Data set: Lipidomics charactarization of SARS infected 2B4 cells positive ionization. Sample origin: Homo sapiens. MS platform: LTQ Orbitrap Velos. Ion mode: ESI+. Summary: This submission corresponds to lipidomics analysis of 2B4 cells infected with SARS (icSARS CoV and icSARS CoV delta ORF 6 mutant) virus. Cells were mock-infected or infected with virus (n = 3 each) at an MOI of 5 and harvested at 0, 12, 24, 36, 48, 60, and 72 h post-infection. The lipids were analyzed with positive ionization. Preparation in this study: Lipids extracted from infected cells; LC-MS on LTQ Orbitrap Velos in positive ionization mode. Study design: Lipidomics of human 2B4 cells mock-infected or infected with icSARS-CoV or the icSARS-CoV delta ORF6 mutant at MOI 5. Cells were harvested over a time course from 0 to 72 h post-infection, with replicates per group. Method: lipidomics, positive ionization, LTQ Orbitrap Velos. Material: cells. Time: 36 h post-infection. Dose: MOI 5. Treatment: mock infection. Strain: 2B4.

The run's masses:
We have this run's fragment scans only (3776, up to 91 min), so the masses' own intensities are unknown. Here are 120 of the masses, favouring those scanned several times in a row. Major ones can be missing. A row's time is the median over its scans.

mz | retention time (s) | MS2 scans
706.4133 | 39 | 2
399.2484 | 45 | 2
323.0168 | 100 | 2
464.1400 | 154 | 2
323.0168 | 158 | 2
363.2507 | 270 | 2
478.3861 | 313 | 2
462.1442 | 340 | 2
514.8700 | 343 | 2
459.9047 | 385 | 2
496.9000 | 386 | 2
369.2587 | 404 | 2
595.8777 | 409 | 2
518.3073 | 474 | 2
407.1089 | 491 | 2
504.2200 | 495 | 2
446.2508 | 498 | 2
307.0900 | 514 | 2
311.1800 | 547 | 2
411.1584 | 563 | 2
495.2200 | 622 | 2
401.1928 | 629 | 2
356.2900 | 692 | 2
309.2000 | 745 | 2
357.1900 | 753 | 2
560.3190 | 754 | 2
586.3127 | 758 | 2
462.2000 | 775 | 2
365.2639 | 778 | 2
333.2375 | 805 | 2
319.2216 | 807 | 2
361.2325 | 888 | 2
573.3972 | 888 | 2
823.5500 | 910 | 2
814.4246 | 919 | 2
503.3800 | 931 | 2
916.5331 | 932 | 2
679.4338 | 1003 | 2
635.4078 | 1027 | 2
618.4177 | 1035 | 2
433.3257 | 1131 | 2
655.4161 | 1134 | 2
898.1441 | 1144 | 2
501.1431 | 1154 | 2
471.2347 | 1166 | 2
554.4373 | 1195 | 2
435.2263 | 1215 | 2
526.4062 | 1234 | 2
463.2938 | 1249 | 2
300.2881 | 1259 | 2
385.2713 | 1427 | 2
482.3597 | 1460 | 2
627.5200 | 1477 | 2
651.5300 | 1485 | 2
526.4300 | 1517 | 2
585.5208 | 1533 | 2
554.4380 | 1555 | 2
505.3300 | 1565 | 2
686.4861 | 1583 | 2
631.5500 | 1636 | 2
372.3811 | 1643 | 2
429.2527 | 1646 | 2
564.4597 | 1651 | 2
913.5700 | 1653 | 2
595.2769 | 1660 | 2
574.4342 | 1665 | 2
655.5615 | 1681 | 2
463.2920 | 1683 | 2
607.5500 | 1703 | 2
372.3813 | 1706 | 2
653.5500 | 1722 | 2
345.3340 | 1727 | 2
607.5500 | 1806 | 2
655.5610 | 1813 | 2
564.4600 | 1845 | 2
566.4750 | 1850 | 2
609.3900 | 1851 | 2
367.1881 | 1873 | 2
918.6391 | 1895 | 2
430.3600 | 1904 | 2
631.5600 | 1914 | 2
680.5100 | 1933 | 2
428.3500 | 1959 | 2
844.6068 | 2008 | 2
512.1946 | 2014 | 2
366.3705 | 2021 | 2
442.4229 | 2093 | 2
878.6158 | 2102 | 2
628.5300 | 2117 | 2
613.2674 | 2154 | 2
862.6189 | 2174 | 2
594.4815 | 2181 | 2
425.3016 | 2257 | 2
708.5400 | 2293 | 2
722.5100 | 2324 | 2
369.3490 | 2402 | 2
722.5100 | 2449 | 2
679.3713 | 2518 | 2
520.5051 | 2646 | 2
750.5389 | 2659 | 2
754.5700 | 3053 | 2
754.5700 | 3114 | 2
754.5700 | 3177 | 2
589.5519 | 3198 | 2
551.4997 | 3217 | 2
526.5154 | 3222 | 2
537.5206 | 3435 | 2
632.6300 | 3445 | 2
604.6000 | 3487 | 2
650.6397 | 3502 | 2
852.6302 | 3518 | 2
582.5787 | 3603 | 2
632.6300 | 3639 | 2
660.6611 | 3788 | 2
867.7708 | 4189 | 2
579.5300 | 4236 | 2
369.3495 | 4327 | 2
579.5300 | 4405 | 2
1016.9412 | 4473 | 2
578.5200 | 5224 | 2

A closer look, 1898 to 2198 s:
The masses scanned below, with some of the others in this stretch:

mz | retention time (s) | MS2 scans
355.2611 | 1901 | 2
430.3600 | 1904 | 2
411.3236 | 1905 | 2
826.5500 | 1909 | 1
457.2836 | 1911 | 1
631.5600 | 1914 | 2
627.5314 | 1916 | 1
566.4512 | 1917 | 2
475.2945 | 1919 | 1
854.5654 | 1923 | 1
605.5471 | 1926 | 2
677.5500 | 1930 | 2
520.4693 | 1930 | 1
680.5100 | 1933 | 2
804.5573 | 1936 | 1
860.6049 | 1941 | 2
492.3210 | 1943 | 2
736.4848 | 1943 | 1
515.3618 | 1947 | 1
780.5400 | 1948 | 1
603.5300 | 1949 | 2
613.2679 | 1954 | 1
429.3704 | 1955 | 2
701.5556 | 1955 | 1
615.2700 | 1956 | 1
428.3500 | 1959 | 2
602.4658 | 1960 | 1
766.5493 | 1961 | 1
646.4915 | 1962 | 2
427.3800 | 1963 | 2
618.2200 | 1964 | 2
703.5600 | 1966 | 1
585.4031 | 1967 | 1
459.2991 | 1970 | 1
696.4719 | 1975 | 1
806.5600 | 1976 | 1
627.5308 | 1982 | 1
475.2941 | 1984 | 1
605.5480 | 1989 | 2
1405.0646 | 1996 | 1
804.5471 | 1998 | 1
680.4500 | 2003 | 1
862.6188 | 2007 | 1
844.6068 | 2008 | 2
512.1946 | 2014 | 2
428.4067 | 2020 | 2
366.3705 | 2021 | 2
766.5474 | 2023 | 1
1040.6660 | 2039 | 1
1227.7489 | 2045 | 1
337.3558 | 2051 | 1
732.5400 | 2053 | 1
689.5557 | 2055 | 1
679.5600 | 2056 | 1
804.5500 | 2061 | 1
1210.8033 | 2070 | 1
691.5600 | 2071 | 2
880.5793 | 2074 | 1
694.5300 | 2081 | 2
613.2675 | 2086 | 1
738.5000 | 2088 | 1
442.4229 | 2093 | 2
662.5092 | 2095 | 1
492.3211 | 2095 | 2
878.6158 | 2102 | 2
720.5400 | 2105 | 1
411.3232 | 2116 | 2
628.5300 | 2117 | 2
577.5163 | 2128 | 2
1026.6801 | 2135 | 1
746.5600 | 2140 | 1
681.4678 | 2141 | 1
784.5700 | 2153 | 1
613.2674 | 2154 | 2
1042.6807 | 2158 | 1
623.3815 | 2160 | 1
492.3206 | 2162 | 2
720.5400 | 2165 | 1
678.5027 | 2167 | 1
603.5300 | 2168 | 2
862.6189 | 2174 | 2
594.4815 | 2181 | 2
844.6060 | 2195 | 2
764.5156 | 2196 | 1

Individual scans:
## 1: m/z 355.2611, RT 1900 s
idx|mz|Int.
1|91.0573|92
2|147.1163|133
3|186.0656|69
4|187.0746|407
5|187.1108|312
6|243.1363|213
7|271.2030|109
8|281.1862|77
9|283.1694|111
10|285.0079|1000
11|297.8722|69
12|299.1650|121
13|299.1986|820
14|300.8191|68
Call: Tentative composition C24H35O2+. This scan alone may not settle the call.
Peaks:
- m/z 147.1163 C11H15+
- m/z 187.0746 C12H11O2+
- m/z 187.1108 C13H15O+
- m/z 243.1363 C16H19O2+
- m/z 299.1986 C20H27O2+ (loss of C4H8)

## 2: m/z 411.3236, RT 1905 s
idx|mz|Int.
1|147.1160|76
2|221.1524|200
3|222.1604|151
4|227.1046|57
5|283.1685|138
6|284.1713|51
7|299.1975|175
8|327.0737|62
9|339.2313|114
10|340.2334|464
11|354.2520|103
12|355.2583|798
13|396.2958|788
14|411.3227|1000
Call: Tentative composition C28H43O2+. Some main peaks are unassigned, so the spectrum may be mixed.

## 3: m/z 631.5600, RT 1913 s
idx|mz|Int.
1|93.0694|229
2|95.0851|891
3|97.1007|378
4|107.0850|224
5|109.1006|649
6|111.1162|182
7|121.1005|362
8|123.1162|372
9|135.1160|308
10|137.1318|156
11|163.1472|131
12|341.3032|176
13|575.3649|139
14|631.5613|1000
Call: Tentative composition C41H75O4+.
Peaks:
- m/z 93.0694 C7H9+
- m/z 95.0851 C7H11+
- m/z 97.1007 C7H13+
- m/z 107.0850 C8H11+
- m/z 109.1006 C8H13+
- m/z 111.1162 C8H15+
- m/z 121.1005 C9H13+
- m/z 123.1162 C9H15+
- m/z 135.1160 C10H15+
- m/z 137.1318 C10H17+
- m/z 163.1472 C12H19+
- m/z 341.3032 C21H41O3+
- m/z 631.5613 C41H75O4+ (precursor)

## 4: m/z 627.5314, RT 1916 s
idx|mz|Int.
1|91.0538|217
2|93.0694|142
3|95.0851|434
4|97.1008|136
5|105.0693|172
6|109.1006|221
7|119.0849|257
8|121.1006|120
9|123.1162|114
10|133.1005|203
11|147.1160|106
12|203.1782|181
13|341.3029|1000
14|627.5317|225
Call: Likely formula C41H72O5 ([M+H-H2O]+, ion C41H71O4+). Likely class: Glycerolipids.
Peaks:
- m/z 91.0538 C7H7+
- m/z 93.0694 C7H9+
- m/z 95.0851 C7H11+
- m/z 97.1008 C7H13+
- m/z 105.0693 C8H9+
- m/z 109.1006 C8H13+
- m/z 119.0849 C9H11+
- m/z 121.1006 C9H13+
- m/z 123.1162 C9H15+
- m/z 133.1005 C10H13+
- m/z 147.1160 C11H15+
- m/z 203.1782 C15H23+
- m/z 341.3029 C21H41O3+
- m/z 627.5317 C41H71O4+ (precursor)

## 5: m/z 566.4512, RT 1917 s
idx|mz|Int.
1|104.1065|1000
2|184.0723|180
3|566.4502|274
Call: The ion is C30H65NO6P+. Likely class: Glycerophospholipids.
Peaks:
- m/z 104.1065 C5H14NO+
- m/z 184.0723 C5H15NO4P+
- m/z 566.4502 C30H65NO6P+ (precursor)

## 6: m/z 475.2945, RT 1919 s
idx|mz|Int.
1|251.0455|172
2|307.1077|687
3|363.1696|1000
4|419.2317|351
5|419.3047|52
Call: Likely formula C28H43O4P ([M+H]+, ion C28H44O4P+). Likely class: Organic phosphoric acids and derivatives.
Ranked candidates for C28H43O4P [M+H]+:
- bis(2,4-ditert-butylphenyl) hydrogen phosphate, CC(C)(C)c1ccc(OP(=O)(O)Oc2ccc(C(C)(C)C)cc2C(C)(C)C)c(C(C)(C)C)c1: 0.36
- not listed: 0.64
Peaks:
- m/z 251.0455 C12H12O4P+
- m/z 307.1077 C16H20O4P+
- m/z 363.1696 C20H28O4P+
- m/z 419.2317 C24H36O4P+ (loss of C4H8)

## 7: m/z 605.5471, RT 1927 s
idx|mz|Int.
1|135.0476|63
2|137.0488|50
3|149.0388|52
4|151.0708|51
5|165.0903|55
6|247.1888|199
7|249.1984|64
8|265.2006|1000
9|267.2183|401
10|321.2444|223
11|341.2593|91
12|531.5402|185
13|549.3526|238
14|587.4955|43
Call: The ion is C39H73O4+. This scan alone may not settle the call.

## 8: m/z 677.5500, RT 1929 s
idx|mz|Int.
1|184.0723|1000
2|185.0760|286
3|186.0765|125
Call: Likely inorganic or metal-containing ion. This scan alone may not settle the call.

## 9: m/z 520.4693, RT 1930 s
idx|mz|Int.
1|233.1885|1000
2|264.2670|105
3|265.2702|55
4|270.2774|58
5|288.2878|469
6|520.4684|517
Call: Formula C33H61NO3 ([M+H]+), rings plus double bonds: 4. No structure assigned.
Peaks:
- m/z 233.1885 C16H25O+
- m/z 264.2670 C18H34N+
- m/z 270.2774 C17H36NO+
- m/z 288.2878 C17H38NO2+
- m/z 520.4684 C33H62NO3+ (precursor)

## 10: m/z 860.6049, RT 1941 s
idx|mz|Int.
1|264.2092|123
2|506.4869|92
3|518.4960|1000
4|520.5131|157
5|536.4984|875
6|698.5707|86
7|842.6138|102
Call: The ion is C46H86NO13+. This scan alone may not settle the call.

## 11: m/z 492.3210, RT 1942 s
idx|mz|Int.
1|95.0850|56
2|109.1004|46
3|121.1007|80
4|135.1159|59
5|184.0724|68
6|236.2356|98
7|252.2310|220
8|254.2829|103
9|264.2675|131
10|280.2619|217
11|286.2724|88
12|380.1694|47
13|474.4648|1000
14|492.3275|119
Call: Low-mass fragments fit 135.1159 C10H15+, 121.1007 C9H13+, 95.0850 C7H11+.

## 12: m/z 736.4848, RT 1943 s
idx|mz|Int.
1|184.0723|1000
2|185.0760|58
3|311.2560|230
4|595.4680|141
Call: The ion is C41H71NO8P+. Likely class: Glycerophospholipids.
Peaks:
- m/z 184.0723 C5H15NO4P+
- m/z 311.2560 C19H35O3+
- m/z 595.4680 C39H63O4+

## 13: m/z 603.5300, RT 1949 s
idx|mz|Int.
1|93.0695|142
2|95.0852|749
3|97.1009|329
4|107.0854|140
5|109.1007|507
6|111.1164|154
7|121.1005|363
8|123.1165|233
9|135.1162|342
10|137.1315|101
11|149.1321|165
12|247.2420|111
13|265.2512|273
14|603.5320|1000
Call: Likely formula C39H72O5 ([M+H-H2O]+, ion C39H71O4+). Likely class: Glycerolipids.
Peaks:
- m/z 93.0695 C7H9+
- m/z 95.0852 C7H11+
- m/z 97.1009 C7H13+
- m/z 107.0854 C8H11+
- m/z 109.1007 C8H13+
- m/z 111.1164 C8H15+
- m/z 121.1005 C9H13+
- m/z 123.1165 C9H15+
- m/z 135.1162 C10H15+
- m/z 137.1315 C10H17+
- m/z 149.1321 C11H17+
- m/z 265.2512 C18H33O+
- m/z 603.5320 C39H71O4+ (precursor)

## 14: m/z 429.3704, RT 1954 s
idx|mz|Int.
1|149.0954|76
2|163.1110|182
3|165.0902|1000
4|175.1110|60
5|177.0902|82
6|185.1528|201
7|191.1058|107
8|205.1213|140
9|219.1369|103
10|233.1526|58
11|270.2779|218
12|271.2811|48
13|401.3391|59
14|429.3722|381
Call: Tentative composition C29H49O2+. Likely class: Prenol lipids.
Peaks:
- m/z 149.0954 C10H13O+
- m/z 163.1110 C11H15O+
- m/z 165.0902 C10H13O2+
- m/z 175.1110 C12H15O+
- m/z 177.0902 C11H13O2+
- m/z 185.1528 C11H21O2+
- m/z 191.1058 C12H15O2+
- m/z 205.1213 C13H17O2+
- m/z 219.1369 C14H19O2+
- m/z 233.1526 C15H21O2+
- m/z 401.3391 C27H45O2+ (loss of C2H4)
- m/z 429.3722 C29H49O2+ (precursor)

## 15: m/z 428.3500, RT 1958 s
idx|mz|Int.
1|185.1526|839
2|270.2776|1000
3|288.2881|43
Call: Tentative composition C28H46NO2+. This scan alone may not settle the call.
Peaks:
- m/z 185.1526 C11H21O2+
- m/z 270.2776 C17H36NO+
- m/z 288.2881 C17H38NO2+

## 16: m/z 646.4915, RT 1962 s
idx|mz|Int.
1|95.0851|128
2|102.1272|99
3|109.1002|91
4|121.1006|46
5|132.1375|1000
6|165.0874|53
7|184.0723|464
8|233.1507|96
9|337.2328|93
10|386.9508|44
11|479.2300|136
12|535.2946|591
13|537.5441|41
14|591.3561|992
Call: Low-mass fragments fit 132.1375 C7H18NO+, 109.1002 C8H13+, 102.1272 C6H16N+, 95.0851 C7H11+.

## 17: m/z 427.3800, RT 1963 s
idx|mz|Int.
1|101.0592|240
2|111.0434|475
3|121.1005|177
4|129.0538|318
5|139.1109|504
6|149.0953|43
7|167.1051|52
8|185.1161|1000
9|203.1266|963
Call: Low-mass fragments fit 139.1109 C9H15O+, 129.0538 C6H9O3+, 121.1005 C9H13+, 111.0434 C6H7O2+, 101.0592 C5H9O2+.

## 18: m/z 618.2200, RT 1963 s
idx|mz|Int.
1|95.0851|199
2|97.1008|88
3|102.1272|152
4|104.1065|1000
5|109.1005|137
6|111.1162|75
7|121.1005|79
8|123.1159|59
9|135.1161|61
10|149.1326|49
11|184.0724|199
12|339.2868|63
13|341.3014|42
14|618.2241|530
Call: Formula only (level 4): ion C23H40NO18+; adduct uncertain.
Peaks:
- m/z 95.0851 C7H11+
- m/z 97.1008 C7H13+
- m/z 102.1272 C6H16N+
- m/z 104.1065 C5H14NO+
- m/z 109.1005 C8H13+
- m/z 111.1162 C8H15+
- m/z 121.1005 C9H13+
- m/z 123.1159 C9H15+
- m/z 135.1161 C10H15+
- m/z 149.1326 C11H17+
- m/z 618.2241 C23H40NO18+ (precursor)

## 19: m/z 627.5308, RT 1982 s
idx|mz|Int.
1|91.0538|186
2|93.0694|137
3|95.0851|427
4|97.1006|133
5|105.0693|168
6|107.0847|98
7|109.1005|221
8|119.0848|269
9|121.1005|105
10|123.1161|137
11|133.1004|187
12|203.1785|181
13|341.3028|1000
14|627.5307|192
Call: Likely formula C41H72O5 ([M+H-H2O]+, ion C41H71O4+). Likely class: Glycerolipids.
Peaks:
- m/z 91.0538 C7H7+
- m/z 93.0694 C7H9+
- m/z 95.0851 C7H11+
- m/z 97.1006 C7H13+
- m/z 105.0693 C8H9+
- m/z 107.0847 C8H11+
- m/z 109.1005 C8H13+
- m/z 119.0848 C9H11+
- m/z 121.1005 C9H13+
- m/z 123.1161 C9H15+
- m/z 133.1004 C10H13+
- m/z 203.1785 C15H23+
- m/z 341.3028 C21H41O3+
- m/z 627.5307 C41H71O4+ (precursor)

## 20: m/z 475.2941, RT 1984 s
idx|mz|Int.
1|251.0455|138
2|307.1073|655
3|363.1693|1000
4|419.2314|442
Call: Likely formula C28H43O4P ([M+H]+, ion C28H44O4P+). Likely class: Organic phosphoric acids and derivatives.
Ranked candidates for C28H43O4P [M+H]+:
- bis(2,4-ditert-butylphenyl) hydrogen phosphate, CC(C)(C)c1ccc(OP(=O)(O)Oc2ccc(C(C)(C)C)cc2C(C)(C)C)c(C(C)(C)C)c1: 0.36
- not listed: 0.64
Peaks:
- m/z 251.0455 C12H12O4P+
- m/z 307.1073 C16H20O4P+
- m/z 363.1693 C20H28O4P+
- m/z 419.2314 C24H36O4P+ (loss of C4H8)

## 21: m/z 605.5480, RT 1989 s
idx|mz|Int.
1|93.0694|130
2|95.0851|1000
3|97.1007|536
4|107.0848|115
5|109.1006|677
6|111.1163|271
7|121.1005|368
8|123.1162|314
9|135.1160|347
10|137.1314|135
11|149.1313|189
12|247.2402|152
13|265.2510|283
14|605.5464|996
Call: The ion is C39H73O4+. Likely class: Glycerolipids.
Peaks:
- m/z 93.0694 C7H9+
- m/z 95.0851 C7H11+
- m/z 97.1007 C7H13+
- m/z 107.0848 C8H11+
- m/z 109.1006 C8H13+
- m/z 111.1163 C8H15+
- m/z 121.1005 C9H13+
- m/z 123.1162 C9H15+
- m/z 135.1160 C10H15+
- m/z 137.1314 C10H17+
- m/z 149.1313 C11H17+
- m/z 247.2402 C18H31+
- m/z 265.2510 C18H33O+
- m/z 605.5464 C39H73O4+ (precursor)

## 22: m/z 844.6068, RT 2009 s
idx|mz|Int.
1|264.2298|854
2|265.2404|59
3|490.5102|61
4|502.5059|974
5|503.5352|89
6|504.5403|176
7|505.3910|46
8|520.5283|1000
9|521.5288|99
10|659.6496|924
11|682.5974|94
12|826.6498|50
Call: The ion is C46H86NO12+. This scan alone may not settle the call.

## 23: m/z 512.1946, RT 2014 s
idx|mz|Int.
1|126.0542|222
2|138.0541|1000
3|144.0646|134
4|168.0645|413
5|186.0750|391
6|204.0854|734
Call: Tentatively globo-H, CC(=O)NC1C(O)OC(CO)C(O)C1OC1OC(CO)C(O)C(O)C1OC1OC(C)C(O)C(O)C1O or a related isomer (C20H35NO15, [M+H-H2O]+). Likely class: Organooxygen compounds.
Ranked candidates for C20H35NO15 [M+H-H2O]+:
- globo-H, CC(=O)NC1C(O)OC(CO)C(O)C1OC1OC(CO)C(O)C(O)C1OC1OC(C)C(O)C(O)C1O: 0.27
- Glycan Le-X Trisaccharide, CC(=O)NC1C(O)OC(CO)C(OC2OC(CO)C(O)C(O)C2O)C1OC1OC(C)C(O)C(O)C1O: 0.08
- Glycan Le-A Trisaccharide, CC(=O)NC1C(O)OC(CO)C(OC2OC(C)C(O)C(O)C2O)C1OC1OC(CO)C(O)C(O)C1O: 0.06
- not listed: 0.59
Peaks:
- m/z 126.0542 C6H8NO2+
- m/z 138.0541 C7H8NO2+
- m/z 144.0646 C6H10NO3+
- m/z 168.0645 C8H10NO3+
- m/z 186.0750 C8H12NO4+
- m/z 204.0854 C8H14NO5+

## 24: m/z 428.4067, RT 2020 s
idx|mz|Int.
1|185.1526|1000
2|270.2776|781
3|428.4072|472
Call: The ion is C26H54NO3+.
Peaks:
- m/z 185.1526 C11H21O2+
- m/z 270.2776 C17H36NO+
- m/z 428.4072 C26H54NO3+ (precursor)

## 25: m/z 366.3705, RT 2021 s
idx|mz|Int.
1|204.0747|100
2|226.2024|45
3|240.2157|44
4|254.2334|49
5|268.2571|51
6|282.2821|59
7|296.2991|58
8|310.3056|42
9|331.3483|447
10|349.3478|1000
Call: Tentative composition C24H48NO+.

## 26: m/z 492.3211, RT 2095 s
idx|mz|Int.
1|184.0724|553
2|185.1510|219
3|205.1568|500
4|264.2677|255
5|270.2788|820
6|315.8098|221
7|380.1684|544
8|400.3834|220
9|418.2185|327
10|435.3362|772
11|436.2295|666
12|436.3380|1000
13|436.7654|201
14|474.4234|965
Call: Tentative composition C28H47NO4P+. Another ion of the same compound would help confirm this.

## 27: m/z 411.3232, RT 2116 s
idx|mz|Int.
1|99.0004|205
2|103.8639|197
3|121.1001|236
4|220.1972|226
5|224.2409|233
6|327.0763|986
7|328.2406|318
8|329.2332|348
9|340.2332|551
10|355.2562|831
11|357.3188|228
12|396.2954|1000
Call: Tentative composition C28H43O2+. This scan alone may not settle the call.

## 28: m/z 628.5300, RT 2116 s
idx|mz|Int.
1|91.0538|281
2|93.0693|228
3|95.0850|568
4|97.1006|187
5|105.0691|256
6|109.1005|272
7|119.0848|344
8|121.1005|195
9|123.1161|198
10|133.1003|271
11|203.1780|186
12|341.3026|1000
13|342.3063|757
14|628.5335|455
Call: Low-mass fragments fit 133.1003 C10H13+, 123.1161 C9H15+, 121.1005 C9H13+, 119.0848 C9H11+, 109.1005 C8H13+, 105.0691 C8H9+, 97.1006 C7H13+, 95.0850 C7H11+, 93.0693 C7H9+, 91.0538 C7H7+. Commonly read as 91.0538 (benzyl or tropylium), though other structures fit.

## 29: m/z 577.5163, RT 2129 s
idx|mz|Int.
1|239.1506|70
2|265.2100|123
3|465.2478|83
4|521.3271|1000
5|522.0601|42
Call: Tentative composition C37H69O4+. This scan alone may not settle the call. Some main peaks are unassigned, so the spectrum may be mixed.

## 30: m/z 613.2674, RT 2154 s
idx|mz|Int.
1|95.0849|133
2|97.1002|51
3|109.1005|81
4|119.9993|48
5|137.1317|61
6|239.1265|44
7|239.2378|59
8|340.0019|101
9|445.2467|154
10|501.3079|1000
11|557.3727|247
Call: Low-mass fragments fit 137.1317 C10H17+, 109.1005 C8H13+, 97.1002 C7H13+, 95.0849 C7H11+.

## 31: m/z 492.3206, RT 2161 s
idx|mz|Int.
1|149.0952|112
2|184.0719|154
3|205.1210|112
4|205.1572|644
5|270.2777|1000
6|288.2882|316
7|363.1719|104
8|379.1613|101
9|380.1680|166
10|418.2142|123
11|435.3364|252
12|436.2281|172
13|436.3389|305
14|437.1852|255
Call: Tentative composition C28H47NO4P+. Another ion of the same compound would help confirm this.
Peaks:
- m/z 149.0952 C10H13O+
- m/z 184.0719 C5H15NO4P+
- m/z 205.1572 C14H21O+
- m/z 270.2777 C17H36NO+

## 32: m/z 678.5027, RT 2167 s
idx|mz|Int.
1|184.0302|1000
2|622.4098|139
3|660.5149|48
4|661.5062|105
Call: The ion is C36H73NO8P+.

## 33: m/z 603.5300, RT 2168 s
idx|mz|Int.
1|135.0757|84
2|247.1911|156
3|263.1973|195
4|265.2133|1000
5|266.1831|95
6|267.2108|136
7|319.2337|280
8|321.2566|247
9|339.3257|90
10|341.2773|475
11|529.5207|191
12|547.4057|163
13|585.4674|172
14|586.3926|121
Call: The ion is C39H71O4+. This scan alone may not settle the call.

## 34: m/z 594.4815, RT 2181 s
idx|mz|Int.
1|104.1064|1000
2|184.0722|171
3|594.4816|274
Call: The ion is C32H69NO6P+. Likely class: Glycerophospholipids.
Peaks:
- m/z 104.1064 C5H14NO+
- m/z 184.0722 C5H15NO4P+
- m/z 594.4816 C32H69NO6P+ (precursor)

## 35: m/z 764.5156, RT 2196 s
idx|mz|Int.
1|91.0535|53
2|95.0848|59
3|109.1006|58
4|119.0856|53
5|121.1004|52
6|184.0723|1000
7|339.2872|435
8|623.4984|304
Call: Tentative composition C43H75NO8P+. Likely class: Glycerophospholipids.
Peaks:
- m/z 91.0535 C7H7+
- m/z 95.0848 C7H11+
- m/z 109.1006 C8H13+
- m/z 119.0856 C9H11+
- m/z 121.1004 C9H13+
- m/z 184.0723 C5H15NO4P+
- m/z 339.2872 C21H39O3+

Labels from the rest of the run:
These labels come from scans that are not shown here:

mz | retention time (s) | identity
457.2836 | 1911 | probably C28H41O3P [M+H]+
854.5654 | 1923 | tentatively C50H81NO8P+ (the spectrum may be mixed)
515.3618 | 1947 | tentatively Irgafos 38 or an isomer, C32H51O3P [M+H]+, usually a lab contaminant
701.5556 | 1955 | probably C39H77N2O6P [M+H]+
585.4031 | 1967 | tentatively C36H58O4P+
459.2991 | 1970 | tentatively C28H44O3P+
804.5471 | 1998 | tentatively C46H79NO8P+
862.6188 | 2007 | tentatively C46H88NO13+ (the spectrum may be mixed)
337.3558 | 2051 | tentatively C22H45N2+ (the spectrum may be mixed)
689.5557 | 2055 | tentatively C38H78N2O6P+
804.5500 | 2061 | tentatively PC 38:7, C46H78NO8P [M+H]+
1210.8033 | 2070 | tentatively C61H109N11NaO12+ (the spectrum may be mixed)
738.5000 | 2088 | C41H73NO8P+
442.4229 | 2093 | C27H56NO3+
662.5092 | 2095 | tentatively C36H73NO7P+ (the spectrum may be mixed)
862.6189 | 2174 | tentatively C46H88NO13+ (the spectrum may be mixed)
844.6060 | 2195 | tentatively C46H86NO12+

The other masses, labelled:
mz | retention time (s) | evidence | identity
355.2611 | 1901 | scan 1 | tentatively C24H35O2+
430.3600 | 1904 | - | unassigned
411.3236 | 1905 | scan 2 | tentatively C28H43O2+ (the spectrum may be mixed)
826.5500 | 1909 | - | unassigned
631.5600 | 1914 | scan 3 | tentatively C41H75O4+
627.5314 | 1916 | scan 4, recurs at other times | probably C41H72O5 [M+H-H2O]+ (perhaps background, or a peak's tail)
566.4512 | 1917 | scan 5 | C30H65NO6P+
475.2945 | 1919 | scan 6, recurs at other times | probably C28H43O4P [M+H]+ (perhaps background, or a peak's tail)
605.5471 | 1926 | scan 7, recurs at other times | probably C39H73O4+ (perhaps background, or a peak's tail)
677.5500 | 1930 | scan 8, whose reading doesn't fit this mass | unassigned
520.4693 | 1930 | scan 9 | probably C33H61NO3 [M+H]+
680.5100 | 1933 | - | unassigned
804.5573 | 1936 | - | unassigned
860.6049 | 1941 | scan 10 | probably C46H86NO13+
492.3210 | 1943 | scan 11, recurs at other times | unassigned (perhaps background, or a peak's tail)
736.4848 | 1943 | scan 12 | C41H71NO8P+
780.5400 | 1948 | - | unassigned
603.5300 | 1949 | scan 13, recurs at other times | probably C39H72O5 [M+H-H2O]+ (perhaps background, or a peak's tail)
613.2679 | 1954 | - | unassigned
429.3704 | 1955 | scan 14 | tentatively C29H49O2+
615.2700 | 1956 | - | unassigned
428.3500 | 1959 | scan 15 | tentatively C28H46NO2+
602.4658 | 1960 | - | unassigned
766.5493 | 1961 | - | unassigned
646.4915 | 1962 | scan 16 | unassigned
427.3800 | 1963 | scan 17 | unassigned
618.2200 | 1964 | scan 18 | C23H40NO18+
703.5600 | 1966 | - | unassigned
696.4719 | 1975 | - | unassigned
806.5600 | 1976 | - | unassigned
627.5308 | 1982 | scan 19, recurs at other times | probably C41H72O5 [M+H-H2O]+ (perhaps background, or a peak's tail)
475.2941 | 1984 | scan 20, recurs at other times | probably C28H43O4P [M+H]+ (perhaps background, or a peak's tail)
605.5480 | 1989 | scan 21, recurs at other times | C39H73O4+ (perhaps background, or a peak's tail)
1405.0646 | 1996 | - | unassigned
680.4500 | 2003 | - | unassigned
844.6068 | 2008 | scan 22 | probably C46H86NO12+
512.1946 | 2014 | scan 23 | tentatively globo-H or an isomer, C20H35NO15 [M+H-H2O]+
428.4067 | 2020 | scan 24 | C26H54NO3+
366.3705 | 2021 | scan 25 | tentatively C24H48NO+
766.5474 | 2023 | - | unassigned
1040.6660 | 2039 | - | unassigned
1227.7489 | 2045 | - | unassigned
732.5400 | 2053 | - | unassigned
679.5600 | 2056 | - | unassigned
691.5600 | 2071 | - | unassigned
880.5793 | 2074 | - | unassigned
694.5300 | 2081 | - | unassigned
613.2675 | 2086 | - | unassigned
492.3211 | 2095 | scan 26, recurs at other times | tentatively C28H47NO4P+ (perhaps background, or a peak's tail)
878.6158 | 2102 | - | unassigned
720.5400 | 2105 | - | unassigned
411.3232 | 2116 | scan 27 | tentatively C28H43O2+
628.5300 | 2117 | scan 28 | unassigned
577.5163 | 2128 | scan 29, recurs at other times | tentatively C37H69O4+ (the spectrum may be mixed) (perhaps background, or a peak's tail)
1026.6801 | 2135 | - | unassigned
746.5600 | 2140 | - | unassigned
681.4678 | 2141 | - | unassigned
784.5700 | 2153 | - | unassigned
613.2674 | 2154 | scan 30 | unassigned
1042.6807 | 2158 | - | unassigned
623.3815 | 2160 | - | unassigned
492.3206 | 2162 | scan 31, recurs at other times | tentatively C28H47NO4P+ (perhaps background, or a peak's tail)
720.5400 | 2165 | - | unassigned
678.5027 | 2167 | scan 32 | C36H73NO8P+
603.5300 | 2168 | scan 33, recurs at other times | probably C39H71O4+ (perhaps background, or a peak's tail)
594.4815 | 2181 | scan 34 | C32H69NO6P+
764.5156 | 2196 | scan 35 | tentatively C43H75NO8P+